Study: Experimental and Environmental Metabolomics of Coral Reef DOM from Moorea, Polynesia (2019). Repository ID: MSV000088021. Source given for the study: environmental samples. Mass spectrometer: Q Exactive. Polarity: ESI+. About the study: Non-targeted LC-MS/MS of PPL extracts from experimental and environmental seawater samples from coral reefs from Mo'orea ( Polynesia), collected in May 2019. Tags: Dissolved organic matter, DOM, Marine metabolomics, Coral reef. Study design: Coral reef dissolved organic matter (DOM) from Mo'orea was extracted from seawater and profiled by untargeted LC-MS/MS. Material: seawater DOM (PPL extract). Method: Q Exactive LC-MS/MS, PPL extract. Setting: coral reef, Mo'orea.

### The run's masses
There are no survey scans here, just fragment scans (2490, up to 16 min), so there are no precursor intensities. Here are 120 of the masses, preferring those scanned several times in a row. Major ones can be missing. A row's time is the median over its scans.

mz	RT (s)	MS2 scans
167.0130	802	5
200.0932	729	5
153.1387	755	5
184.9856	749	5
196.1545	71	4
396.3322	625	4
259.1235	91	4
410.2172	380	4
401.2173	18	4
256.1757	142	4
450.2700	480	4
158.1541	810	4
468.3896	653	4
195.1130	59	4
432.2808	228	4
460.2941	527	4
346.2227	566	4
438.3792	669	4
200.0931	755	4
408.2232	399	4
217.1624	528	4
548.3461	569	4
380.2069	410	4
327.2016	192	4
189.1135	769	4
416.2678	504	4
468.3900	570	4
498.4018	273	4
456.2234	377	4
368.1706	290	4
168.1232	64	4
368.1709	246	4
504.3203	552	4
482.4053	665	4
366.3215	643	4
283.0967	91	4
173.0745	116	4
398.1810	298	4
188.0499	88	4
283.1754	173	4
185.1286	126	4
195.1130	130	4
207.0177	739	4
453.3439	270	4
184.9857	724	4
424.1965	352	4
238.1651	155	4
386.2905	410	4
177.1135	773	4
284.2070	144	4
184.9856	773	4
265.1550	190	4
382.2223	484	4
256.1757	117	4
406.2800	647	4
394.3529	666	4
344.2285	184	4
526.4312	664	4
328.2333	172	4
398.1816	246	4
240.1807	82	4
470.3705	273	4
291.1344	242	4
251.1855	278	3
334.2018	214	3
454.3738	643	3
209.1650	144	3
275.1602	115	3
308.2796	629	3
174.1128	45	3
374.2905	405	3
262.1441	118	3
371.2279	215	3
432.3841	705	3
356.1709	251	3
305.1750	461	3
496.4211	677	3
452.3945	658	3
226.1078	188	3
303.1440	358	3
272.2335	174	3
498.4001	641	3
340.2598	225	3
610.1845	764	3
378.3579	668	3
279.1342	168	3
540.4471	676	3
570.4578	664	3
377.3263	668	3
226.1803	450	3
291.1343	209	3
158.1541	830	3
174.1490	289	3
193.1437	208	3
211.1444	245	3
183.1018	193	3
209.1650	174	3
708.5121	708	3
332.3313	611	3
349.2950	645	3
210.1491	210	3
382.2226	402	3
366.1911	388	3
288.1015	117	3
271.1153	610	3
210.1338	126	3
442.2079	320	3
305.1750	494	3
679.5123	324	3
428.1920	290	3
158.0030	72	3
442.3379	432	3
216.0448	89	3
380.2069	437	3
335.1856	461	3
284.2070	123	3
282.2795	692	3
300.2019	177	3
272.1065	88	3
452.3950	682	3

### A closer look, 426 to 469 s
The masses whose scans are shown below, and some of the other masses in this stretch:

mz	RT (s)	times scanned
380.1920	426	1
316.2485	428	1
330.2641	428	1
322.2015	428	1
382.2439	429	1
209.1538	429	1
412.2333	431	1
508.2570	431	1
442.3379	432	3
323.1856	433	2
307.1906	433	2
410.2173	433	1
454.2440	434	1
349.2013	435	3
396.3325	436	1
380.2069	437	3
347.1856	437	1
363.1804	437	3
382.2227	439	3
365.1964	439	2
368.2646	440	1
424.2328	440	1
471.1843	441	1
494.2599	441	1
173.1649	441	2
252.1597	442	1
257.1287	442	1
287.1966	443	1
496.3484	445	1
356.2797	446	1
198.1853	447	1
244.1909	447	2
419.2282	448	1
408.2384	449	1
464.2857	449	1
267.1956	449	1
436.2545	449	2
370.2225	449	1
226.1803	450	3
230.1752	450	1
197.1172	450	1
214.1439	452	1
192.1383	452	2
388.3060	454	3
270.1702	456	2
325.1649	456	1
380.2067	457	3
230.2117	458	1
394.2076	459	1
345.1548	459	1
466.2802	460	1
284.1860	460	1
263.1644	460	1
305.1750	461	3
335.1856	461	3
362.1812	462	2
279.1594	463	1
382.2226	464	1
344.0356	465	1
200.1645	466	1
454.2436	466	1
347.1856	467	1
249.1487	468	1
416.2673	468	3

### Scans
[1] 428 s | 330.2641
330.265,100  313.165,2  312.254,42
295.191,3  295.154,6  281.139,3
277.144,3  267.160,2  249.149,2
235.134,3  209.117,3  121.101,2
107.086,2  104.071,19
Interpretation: Composition C18H36NO4+; not identified further. Confidence 0.98.
Peaks: 104.071 = C4H10NO2+; 107.086 = C8H11+; 121.101 = C9H13+; 312.254 = C18H34NO3+ (loss of H2O); 330.265 = C18H36NO4+ (precursor)

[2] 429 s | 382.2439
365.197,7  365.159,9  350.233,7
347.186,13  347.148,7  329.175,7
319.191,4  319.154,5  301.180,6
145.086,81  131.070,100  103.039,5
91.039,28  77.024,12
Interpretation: Likely formula C17H32O8 ([M+NH4]+, ion C17H36NO8+). Confidence 0.99.
Peaks: 77.024 = C2H5O3+; 91.039 = C3H7O3+; 103.039 = C4H7O3+; 131.070 = C6H11O3+; 145.086 = C7H13O3+

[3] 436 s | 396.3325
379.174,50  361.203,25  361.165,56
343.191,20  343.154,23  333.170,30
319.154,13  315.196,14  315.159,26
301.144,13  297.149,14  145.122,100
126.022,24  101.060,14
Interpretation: Best ion formula, uncertain: C20H46NO6+. Another ion of the same compound would help confirm this. Some main peaks are unassigned, so the spectrum may be mixed.

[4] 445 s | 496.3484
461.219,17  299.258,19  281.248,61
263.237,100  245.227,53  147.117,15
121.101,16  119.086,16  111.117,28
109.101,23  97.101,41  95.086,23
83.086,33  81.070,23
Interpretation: Likely formula C24H46O9 ([M+NH4]+, ion C24H50NO9+). Confidence 0.97. Class: Fatty Acyls.
Peaks: 81.070 = C6H9+; 83.086 = C6H11+; 95.086 = C7H11+; 97.101 = C7H13+; 109.101 = C8H13+; 111.117 = C8H15+; 119.086 = C9H11+; 121.101 = C9H13+; 147.117 = C11H15+; 245.227 = C18H29+; 263.237 = C18H31O+; 299.258 = C18H35O3+ (loss of C6H15NO6)

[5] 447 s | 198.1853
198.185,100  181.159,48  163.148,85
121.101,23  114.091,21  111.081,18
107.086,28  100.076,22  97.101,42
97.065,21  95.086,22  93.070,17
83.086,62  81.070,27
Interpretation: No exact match. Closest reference: 3-hydroxylauric acid, CCCCCCCCCC(O)CC(=O)O ([M+H-H2O]+ 199.1693), shifted by -0.9840 (+HN -O). That gives C12H24NO+. Reads as O replaced by NH (such as acid to amide).
Peaks: 81.070 = C6H9+ (loss of C6H15NO); 83.086 = C6H11+ (loss of C6H13NO); 93.070 = C7H9+; 95.086 = C7H11+ (loss of C5H13NO); 97.065 = C6H9O+ (loss of C6H15N); 97.101 = C7H13+ (loss of C5H11NO); 100.076 = C5H10NO+ (loss of C7H14); 107.086 = C8H11+; 111.081 = C7H11O+ (loss of C5H13N); 114.091 = C6H12NO+ (loss of C6H12); 121.101 = C9H13+; 163.148 = C12H19+ (loss of H2O + NH3); 181.159 = C12H21O+ (loss of NH3); 198.185 = C12H24NO+ (precursor)

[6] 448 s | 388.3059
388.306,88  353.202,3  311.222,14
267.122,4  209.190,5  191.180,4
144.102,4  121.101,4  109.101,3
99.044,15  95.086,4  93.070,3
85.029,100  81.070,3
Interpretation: CAR 14:0;O, C21H41NO5, [M+H]+; acylcarnitine by its class-specific fragments.
Peaks: 85.029 = C4H5O2+; 99.044 = C5H7O2+; 209.190 = C14H25O+ (loss of C7H17NO4); 311.222 = C18H31O4+; 388.306 = C21H42NO5+ (precursor)

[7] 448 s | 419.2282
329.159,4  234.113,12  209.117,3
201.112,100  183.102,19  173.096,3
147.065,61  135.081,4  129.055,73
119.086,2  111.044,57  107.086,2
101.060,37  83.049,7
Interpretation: Tentative: (AA-BD)2 linear (C20H34O9, [M+H]+), O=C(O)CCCCC(=O)OCCCCOC(=O)CCCCC(=O)OCCCCO, or a close isomer.
Peaks: 83.049 = C5H7O+; 101.060 = C5H9O2+; 111.044 = C6H7O2+; 129.055 = C6H9O3+; 147.065 = C6H11O4+; 183.102 = C10H15O3+; 201.112 = C10H17O4+; 329.159 = C16H25O7+ (loss of C4H10O2)

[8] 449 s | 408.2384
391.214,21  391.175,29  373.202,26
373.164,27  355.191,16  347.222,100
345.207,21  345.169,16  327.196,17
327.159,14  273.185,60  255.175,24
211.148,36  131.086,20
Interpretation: Likely formula C22H30O6 ([M+NH4]+, ion C22H34NO6+). Confidence 0.98.
Peaks: 131.086 = C10H11+; 211.148 = C16H19+ (loss of C6H15NO6); 255.175 = C18H23O+ (loss of C4H11NO5); 273.185 = C18H25O2+ (loss of C4H9NO4); 327.159 = C20H23O4+; 327.196 = C21H27O3+; 345.169 = C20H25O5+; 345.207 = C21H29O4+ (loss of CH5NO2); 347.222 = C21H31O4+ (loss of CH3NO2); 355.191 = C22H27O4+ (loss of 2 H2O + NH3); 373.202 = C22H29O5+ (loss of H2O + NH3)

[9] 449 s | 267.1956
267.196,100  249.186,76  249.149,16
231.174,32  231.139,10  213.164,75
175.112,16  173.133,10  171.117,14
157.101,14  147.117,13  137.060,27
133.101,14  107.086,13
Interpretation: Likely formula C16H26O3 ([M+H]+, ion C16H27O3+). Confidence 0.94.
Peaks: 107.086 = C8H11+ (loss of C8H16O3); 133.101 = C10H13+ (loss of C6H14O3); 137.060 = C8H9O2+ (loss of C8H18O); 147.117 = C11H15+ (loss of C5H12O3); 171.117 = C13H15+; 173.133 = C13H17+; 213.164 = C16H21+ (loss of 3 H2O); 231.174 = C16H23O+ (loss of 2 H2O); 249.186 = C16H25O2+ (loss of H2O); 267.196 = C16H27O3+ (precursor)

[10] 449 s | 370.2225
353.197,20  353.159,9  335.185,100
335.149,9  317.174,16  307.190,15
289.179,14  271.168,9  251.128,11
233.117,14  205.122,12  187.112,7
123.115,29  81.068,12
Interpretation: Likely formula C19H28O6 ([M+NH4]+, ion C19H32NO6+). Confidence 0.99.
Peaks: 187.112 = C13H15O+; 205.122 = C13H17O2+ (loss of C6H15NO4); 251.128 = C14H19O4+ (loss of C5H13NO2); 307.190 = C18H27O4+ (loss of CH5NO2); 317.174 = C19H25O4+ (loss of 2 H2O + NH3); 335.185 = C19H27O5+ (loss of H2O + NH3); 353.197 = C19H29O6+ (loss of NH3)

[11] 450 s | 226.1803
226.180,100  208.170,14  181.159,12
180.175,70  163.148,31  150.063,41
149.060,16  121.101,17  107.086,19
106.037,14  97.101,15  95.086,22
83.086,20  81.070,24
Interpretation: Composition C13H24NO2+; not identified further. Confidence 1.00.
Peaks: 81.070 = C6H9+ (loss of C7H15NO2); 83.086 = C6H11+ (loss of C7H13NO2); 95.086 = C7H11+ (loss of C6H13NO2); 97.101 = C7H13+ (loss of C6H11NO2); 107.086 = C8H11+ (loss of C5H13NO2); 121.101 = C9H13+ (loss of C4H11NO2); 163.148 = C12H19+ (loss of CH5NO2); 180.175 = C12H22N+ (loss of CH2O2); 181.159 = C12H21O+ (loss of CH3NO); 208.170 = C13H22NO+ (loss of H2O); 226.180 = C13H24NO2+ (precursor)

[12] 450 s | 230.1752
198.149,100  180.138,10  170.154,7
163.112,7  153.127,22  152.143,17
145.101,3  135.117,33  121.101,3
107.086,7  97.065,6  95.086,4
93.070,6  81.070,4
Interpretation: Likely formula C12H23NO3 ([M+H]+, ion C12H24NO3+). Confidence 1.00.
Peaks: 81.070 = C6H9+ (loss of C6H15NO3); 93.070 = C7H9+; 97.065 = C6H9O+ (loss of C6H15NO2); 107.086 = C8H11+; 135.117 = C10H15+; 152.143 = C10H18N+ (loss of C2H6O3); 153.127 = C10H17O+ (loss of C2H7NO2); 163.112 = C11H15O+; 170.154 = C10H20NO+ (loss of C2H4O2); 180.138 = C11H18NO+; 198.149 = C11H20NO2+ (loss of CH4O)

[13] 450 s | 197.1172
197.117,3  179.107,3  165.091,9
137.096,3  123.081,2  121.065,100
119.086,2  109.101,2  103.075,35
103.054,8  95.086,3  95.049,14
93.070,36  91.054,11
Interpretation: Composition C11H17O3+; not identified further. Confidence 1.00.
Peaks: 91.054 = C7H7+ (loss of C4H10O3); 93.070 = C7H9+ (loss of C4H8O3); 95.049 = C6H7O+ (loss of C5H10O2); 103.054 = C8H7+; 103.075 = C5H11O2+ (loss of C6H6O); 121.065 = C8H9O+ (loss of C3H8O2); 165.091 = C10H13O2+ (loss of CH4O); 197.117 = C11H17O3+ (precursor)

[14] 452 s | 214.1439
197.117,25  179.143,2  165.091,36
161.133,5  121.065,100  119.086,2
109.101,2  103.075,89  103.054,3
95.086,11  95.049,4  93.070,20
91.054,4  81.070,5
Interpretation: Composition C11H20NO3+; not identified further. Confidence 1.00.
Peaks: 81.070 = C6H9+ (loss of C5H11NO3); 91.054 = C7H7+; 93.070 = C7H9+ (loss of C4H11NO3); 95.049 = C6H7O+ (loss of C5H13NO2); 95.086 = C7H11+ (loss of C4H9NO3); 103.075 = C5H11O2+ (loss of C6H9NO); 121.065 = C8H9O+; 165.091 = C10H13O2+; 197.117 = C11H17O3+ (loss of NH3)

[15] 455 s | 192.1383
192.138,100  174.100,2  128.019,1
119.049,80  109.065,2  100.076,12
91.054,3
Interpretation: DEET, CCN(CC)C(=O)c1cccc(C)c1; C12H17NO, [M+H]+. No standard was run. Confidence 0.94.
Peaks: 100.076 = C5H10NO+ (loss of C7H8); 119.049 = C8H7O+ (loss of C4H11N); 192.138 = C12H18NO+ (precursor)
Candidates for C12H17NO [M+H]+, with the chance of each: DEET, CCN(CC)C(=O)c1cccc(C)c1: 0.94; other: 0.06

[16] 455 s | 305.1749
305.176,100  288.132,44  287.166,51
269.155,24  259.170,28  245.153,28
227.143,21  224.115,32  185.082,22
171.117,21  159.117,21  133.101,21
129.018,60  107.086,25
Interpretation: Composition C18H25O4+; not identified further. Confidence 1.00.
Peaks: 107.086 = C8H11+ (loss of C10H14O4); 129.018 = C5H5O4+ (loss of C13H20); 133.101 = C10H13+ (loss of C8H12O4); 159.117 = C12H15+ (loss of C6H10O4); 171.117 = C13H15+ (loss of C5H10O4); 185.082 = C9H13O4+ (loss of C9H12); 227.143 = C16H19O+ (loss of C2H6O3); 245.153 = C16H21O2+ (loss of C2H4O2); 259.170 = C17H23O2+ (loss of CH2O2); 269.155 = C18H21O2+ (loss of 2 H2O); 305.176 = C18H25O4+ (precursor)

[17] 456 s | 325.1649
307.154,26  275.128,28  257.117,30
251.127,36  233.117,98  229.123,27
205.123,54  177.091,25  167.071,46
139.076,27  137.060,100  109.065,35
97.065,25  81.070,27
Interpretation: Likely formula C17H24O6 ([M+H]+, ion C17H25O6+). Confidence 0.85.
Peaks: 81.070 = C6H9+; 97.065 = C6H9O+; 109.065 = C7H9O+; 137.060 = C8H9O2+ (loss of C9H16O4); 139.076 = C8H11O2+ (loss of C9H14O4); 167.071 = C9H11O3+ (loss of C8H14O3); 177.091 = C11H13O2+ (loss of C6H12O4); 205.123 = C13H17O2+ (loss of C4H8O4); 229.123 = C15H17O2+; 233.117 = C14H17O3+ (loss of C3H8O3); 251.127 = C14H19O4+ (loss of C3H6O2); 257.117 = C16H17O3+; 275.128 = C16H19O4+; 307.154 = C17H23O5+ (loss of H2O)

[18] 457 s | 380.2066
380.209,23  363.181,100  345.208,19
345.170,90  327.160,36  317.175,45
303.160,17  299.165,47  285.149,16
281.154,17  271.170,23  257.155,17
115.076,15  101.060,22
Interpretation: Composition C20H30NO6+; not identified further. Confidence 1.00.
Peaks: 101.060 = C5H9O2+; 115.076 = C6H11O2+; 257.155 = C17H21O2+ (loss of C3H9NO4); 271.170 = C18H23O2+ (loss of C2H7NO4); 281.154 = C19H21O2+; 285.149 = C18H21O3+; 299.165 = C19H23O3+; 303.160 = C18H23O4+ (loss of C2H7NO2); 317.175 = C19H25O4+ (loss of CH5NO2); 327.160 = C20H23O4+ (loss of 2 H2O + NH3); 345.170 = C20H25O5+ (loss of H2O + NH3); 363.181 = C20H27O6+ (loss of NH3); 380.209 = C20H30NO6+ (precursor)

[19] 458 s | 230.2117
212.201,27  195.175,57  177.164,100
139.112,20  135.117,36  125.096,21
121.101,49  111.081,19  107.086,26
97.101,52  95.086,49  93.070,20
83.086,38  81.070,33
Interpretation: Composition C13H28NO2+; not identified further. Confidence 0.99.
Peaks: 81.070 = C6H9+; 83.086 = C6H11+ (loss of C7H17NO2); 93.070 = C7H9+; 95.086 = C7H11+; 97.101 = C7H13+ (loss of C6H15NO2); 107.086 = C8H11+; 111.081 = C7H11O+; 121.101 = C9H13+; 125.096 = C8H13O+; 135.117 = C10H15+; 177.164 = C13H21+ (loss of 2 H2O + NH3); 195.175 = C13H23O+ (loss of H2O + NH3); 212.201 = C13H26NO+ (loss of H2O)

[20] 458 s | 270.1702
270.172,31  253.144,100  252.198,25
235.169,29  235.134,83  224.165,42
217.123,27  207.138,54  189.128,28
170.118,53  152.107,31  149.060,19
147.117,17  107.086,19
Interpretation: Composition C14H24NO4+; not identified further. Confidence 1.00.
Peaks: 107.086 = C8H11+ (loss of C6H13NO4); 147.117 = C11H15+ (loss of C3H9NO4); 152.107 = C9H14NO+ (loss of C5H10O3); 170.118 = C9H16NO2+ (loss of C5H8O2); 189.128 = C13H17O+; 207.138 = C13H19O2+ (loss of CH5NO2); 217.123 = C14H17O2+ (loss of 2 H2O + NH3); 224.165 = C13H22NO2+ (loss of CH2O2); 235.134 = C14H19O3+ (loss of H2O + NH3); 253.144 = C14H21O4+ (loss of NH3); 270.172 = C14H24NO4+ (precursor)

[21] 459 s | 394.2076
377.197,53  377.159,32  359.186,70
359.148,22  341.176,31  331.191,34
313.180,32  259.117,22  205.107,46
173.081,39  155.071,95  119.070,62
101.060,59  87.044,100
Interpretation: Likely formula C17H28O9 ([M+NH4]+, ion C17H32NO9+). Confidence 0.96.
Peaks: 87.044 = C4H7O2+; 101.060 = C5H9O2+; 119.070 = C5H11O3+; 155.071 = C8H11O3+; 173.081 = C8H13O4+; 205.107 = C9H17O5+ (loss of C8H15NO4)

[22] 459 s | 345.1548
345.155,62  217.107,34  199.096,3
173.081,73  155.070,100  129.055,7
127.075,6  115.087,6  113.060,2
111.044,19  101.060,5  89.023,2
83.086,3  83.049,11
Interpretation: Composition C16H25O8+; not identified further. Confidence 0.99.
Peaks: 83.049 = C5H7O+; 101.060 = C5H9O2+; 111.044 = C6H7O2+; 127.075 = C7H11O2+; 129.055 = C6H9O3+; 155.070 = C8H11O3+ (loss of C8H14O5); 173.081 = C8H13O4+ (loss of C8H12O4); 217.107 = C10H17O5+ (loss of C6H8O3); 345.155 = C16H25O8+ (precursor)

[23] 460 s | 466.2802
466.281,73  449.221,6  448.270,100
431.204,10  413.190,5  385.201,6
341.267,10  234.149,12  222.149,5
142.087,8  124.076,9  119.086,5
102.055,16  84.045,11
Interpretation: Composition C25H40NO7+; not identified further. Confidence 1.00.
Peaks: 84.045 = C4H6NO+; 102.055 = C4H8NO2+; 119.086 = C9H11+; 124.076 = C7H10NO+; 142.087 = C7H12NO2+; 222.149 = C13H20NO2+; 234.149 = C14H20NO2+; 385.201 = C23H29O5+; 448.270 = C25H38NO6+ (loss of H2O); 466.281 = C25H40NO7+ (precursor)

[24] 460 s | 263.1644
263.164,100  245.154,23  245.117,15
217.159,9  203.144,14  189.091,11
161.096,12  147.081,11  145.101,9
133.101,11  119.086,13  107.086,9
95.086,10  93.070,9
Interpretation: Composition C16H23O3+; not identified further. Confidence 1.00.
Peaks: 93.070 = C7H9+ (loss of C9H14O3); 95.086 = C7H11+ (loss of C9H12O3); 107.086 = C8H11+ (loss of C8H12O3); 119.086 = C9H11+ (loss of C7H12O3); 133.101 = C10H13+ (loss of C6H10O3); 145.101 = C11H13+ (loss of C5H10O3); 147.081 = C10H11O+ (loss of C6H12O2); 161.096 = C11H13O+ (loss of C5H10O2); 189.091 = C12H13O2+ (loss of C4H10O); 203.144 = C14H19O+ (loss of C2H4O2); 217.159 = C15H21O+ (loss of CH2O2); 245.154 = C16H21O2+ (loss of H2O); 263.164 = C16H23O3+ (precursor)

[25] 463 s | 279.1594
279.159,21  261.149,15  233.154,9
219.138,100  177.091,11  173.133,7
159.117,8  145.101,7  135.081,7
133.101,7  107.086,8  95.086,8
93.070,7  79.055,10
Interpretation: Likely formula C16H22O4 ([M+H]+, ion C16H23O4+). Confidence 0.90.
Peaks: 79.055 = C6H7+; 93.070 = C7H9+ (loss of C9H14O4); 95.086 = C7H11+ (loss of C9H12O4); 107.086 = C8H11+ (loss of C8H12O4); 133.101 = C10H13+ (loss of C6H10O4); 135.081 = C9H11O+ (loss of C7H12O3); 145.101 = C11H13+ (loss of C5H10O4); 159.117 = C12H15+ (loss of C4H8O4); 173.133 = C13H17+ (loss of C3H6O4); 177.091 = C11H13O2+ (loss of C5H10O2); 219.138 = C14H19O2+ (loss of C2H4O2); 233.154 = C15H21O2+ (loss of CH2O2); 261.149 = C16H21O3+ (loss of H2O); 279.159 = C16H23O4+ (precursor)

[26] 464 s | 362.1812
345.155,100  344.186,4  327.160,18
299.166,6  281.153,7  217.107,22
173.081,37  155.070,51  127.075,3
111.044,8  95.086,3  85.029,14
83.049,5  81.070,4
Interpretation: Likely formula C16H24O8 ([M+NH4]+, ion C16H28NO8+). Confidence 0.95.
Peaks: 83.049 = C5H7O+; 85.029 = C4H5O2+; 111.044 = C6H7O2+; 155.070 = C8H11O3+; 173.081 = C8H13O4+ (loss of C8H15NO4); 217.107 = C10H17O5+ (loss of C6H11NO3); 345.155 = C16H25O8+ (loss of NH3)
Candidates for C16H24O8 [M+NH4]+, with the chance of each: 1,4,11,14-tetraoxacycloicosane-5,10,15,20-tetrone, O=C1CCCCC(=O)OCCOC(=O)CCCCC(=O)OCCO1: 0.42; 1,6,11,16-tetraoxacycloicosane-2,5,12,15-tetrone, O=C1CCC(=O)OCCCCOC(=O)CCC(=O)OCCCCO1: 0.03; other: 0.55

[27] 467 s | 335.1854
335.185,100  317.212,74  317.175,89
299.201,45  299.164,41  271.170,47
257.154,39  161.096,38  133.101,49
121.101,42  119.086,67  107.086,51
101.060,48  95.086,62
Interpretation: Composition C19H27O5+; not identified further. Confidence 1.00.
Peaks: 95.086 = C7H11+; 101.060 = C5H9O2+; 107.086 = C8H11+; 119.086 = C9H11+; 121.101 = C9H13+; 133.101 = C10H13+; 161.096 = C11H13O+ (loss of C8H14O4); 257.154 = C17H21O2+ (loss of C2H6O3); 271.170 = C18H23O2+ (loss of CH2O2 + H2O); 299.164 = C19H23O3+ (loss of 2 H2O); 317.175 = C19H25O4+ (loss of H2O); 335.185 = C19H27O5+ (precursor)

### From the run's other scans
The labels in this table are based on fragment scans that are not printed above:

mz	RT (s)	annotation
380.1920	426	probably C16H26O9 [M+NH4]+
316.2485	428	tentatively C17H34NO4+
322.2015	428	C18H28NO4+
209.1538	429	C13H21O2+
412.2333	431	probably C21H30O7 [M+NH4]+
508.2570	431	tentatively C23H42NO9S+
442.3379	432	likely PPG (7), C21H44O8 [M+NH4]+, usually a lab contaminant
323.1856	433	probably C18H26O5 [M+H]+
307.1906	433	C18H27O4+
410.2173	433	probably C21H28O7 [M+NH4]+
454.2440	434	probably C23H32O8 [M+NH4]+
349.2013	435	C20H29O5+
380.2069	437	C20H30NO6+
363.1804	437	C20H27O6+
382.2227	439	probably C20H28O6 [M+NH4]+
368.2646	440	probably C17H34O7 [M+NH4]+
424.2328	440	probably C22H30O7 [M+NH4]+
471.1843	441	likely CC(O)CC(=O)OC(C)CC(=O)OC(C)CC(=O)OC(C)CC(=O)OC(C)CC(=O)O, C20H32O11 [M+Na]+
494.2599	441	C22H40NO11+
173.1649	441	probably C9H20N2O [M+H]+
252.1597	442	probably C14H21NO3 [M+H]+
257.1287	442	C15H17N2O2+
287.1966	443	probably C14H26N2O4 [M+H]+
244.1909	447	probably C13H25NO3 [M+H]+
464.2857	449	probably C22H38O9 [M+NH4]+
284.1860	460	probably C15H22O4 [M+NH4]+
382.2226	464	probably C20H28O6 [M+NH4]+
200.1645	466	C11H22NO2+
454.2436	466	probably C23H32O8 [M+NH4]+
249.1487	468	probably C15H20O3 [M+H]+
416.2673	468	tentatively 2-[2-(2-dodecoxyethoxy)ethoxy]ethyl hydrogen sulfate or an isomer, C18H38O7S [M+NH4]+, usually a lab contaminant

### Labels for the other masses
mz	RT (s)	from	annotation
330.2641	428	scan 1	C18H36NO4+
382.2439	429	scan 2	probably C17H32O8 [M+NH4]+
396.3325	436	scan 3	tentatively C20H46NO6+ (the spectrum may be mixed)
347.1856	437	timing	probably [M+H-H2O]+ of the molecule that gives 382.2227 (C20H28O6)
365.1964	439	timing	probably [M+H]+ of the molecule that gives 382.2227 (C20H28O6)
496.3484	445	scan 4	probably C24H46O9 [M+NH4]+
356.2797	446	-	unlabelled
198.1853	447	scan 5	C12H24NO+
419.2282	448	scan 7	tentatively (AA-BD)2 linear or an isomer, C20H34O9 [M+H]+, usually a lab contaminant
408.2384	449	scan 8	probably C22H30O6 [M+NH4]+
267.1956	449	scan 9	probably C16H26O3 [M+H]+
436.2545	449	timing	probably [M+NH4]+ of the molecule that gives 419.2282 (tentatively (AA-BD)2 linear or an isomer), usually a lab contaminant
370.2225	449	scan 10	probably C19H28O6 [M+NH4]+
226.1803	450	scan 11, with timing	probably [M+H-H2O]+ of the molecule that gives 244.1909 (C13H25NO3)
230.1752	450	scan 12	probably C12H23NO3 [M+H]+
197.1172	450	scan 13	C11H17O3+
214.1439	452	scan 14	C11H20NO3+
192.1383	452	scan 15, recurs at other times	DEET, C12H17NO [M+H]+ (perhaps background, or a peak's tail)
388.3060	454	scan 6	CAR 14:0;O, C21H41NO5 [M+H]+
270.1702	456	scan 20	C14H24NO4+
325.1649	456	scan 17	probably C17H24O6 [M+H]+
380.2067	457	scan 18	C20H30NO6+
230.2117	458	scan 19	C13H28NO2+
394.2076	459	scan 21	probably C17H28O9 [M+NH4]+
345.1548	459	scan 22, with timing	probably [M+H]+ of the molecule that gives 362.1812 (C16H24O8)
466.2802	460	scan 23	C25H40NO7+
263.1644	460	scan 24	C16H23O3+
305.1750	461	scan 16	C18H25O4+
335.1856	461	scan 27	C19H27O5+
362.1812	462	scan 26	probably C16H24O8 [M+NH4]+
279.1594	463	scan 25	probably C16H22O4 [M+H]+
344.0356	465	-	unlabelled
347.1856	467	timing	probably [M+H-H2O]+ of the molecule that gives 382.2226 (C20H28O6)

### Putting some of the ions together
- At 439 s, 3 masses probably come from one molecule, C20H28O6: 382.2227 [M+NH4]+, 365.1964 [M+H]+ and 347.1856 [M+H-H2O]+.
- At 447 s, 2 masses probably come from one molecule, C13H25NO3: 244.1909 [M+H]+ and 226.1803 [M+H-H2O]+.
- At 448 s, 2 masses probably come from one molecule, tentatively (AA-BD)2 linear or an isomer (C20H34O9), usually a lab contaminant: 419.2282 [M+H]+ and 436.2545 [M+NH4]+.
- At 462 s, 2 masses probably come from one molecule, C16H24O8: 362.1812 [M+NH4]+ and 345.1548 [M+H]+.
- At 464 s, 2 masses probably come from one molecule, C20H28O6: 382.2226 [M+NH4]+ and 347.1856 [M+H-H2O]+.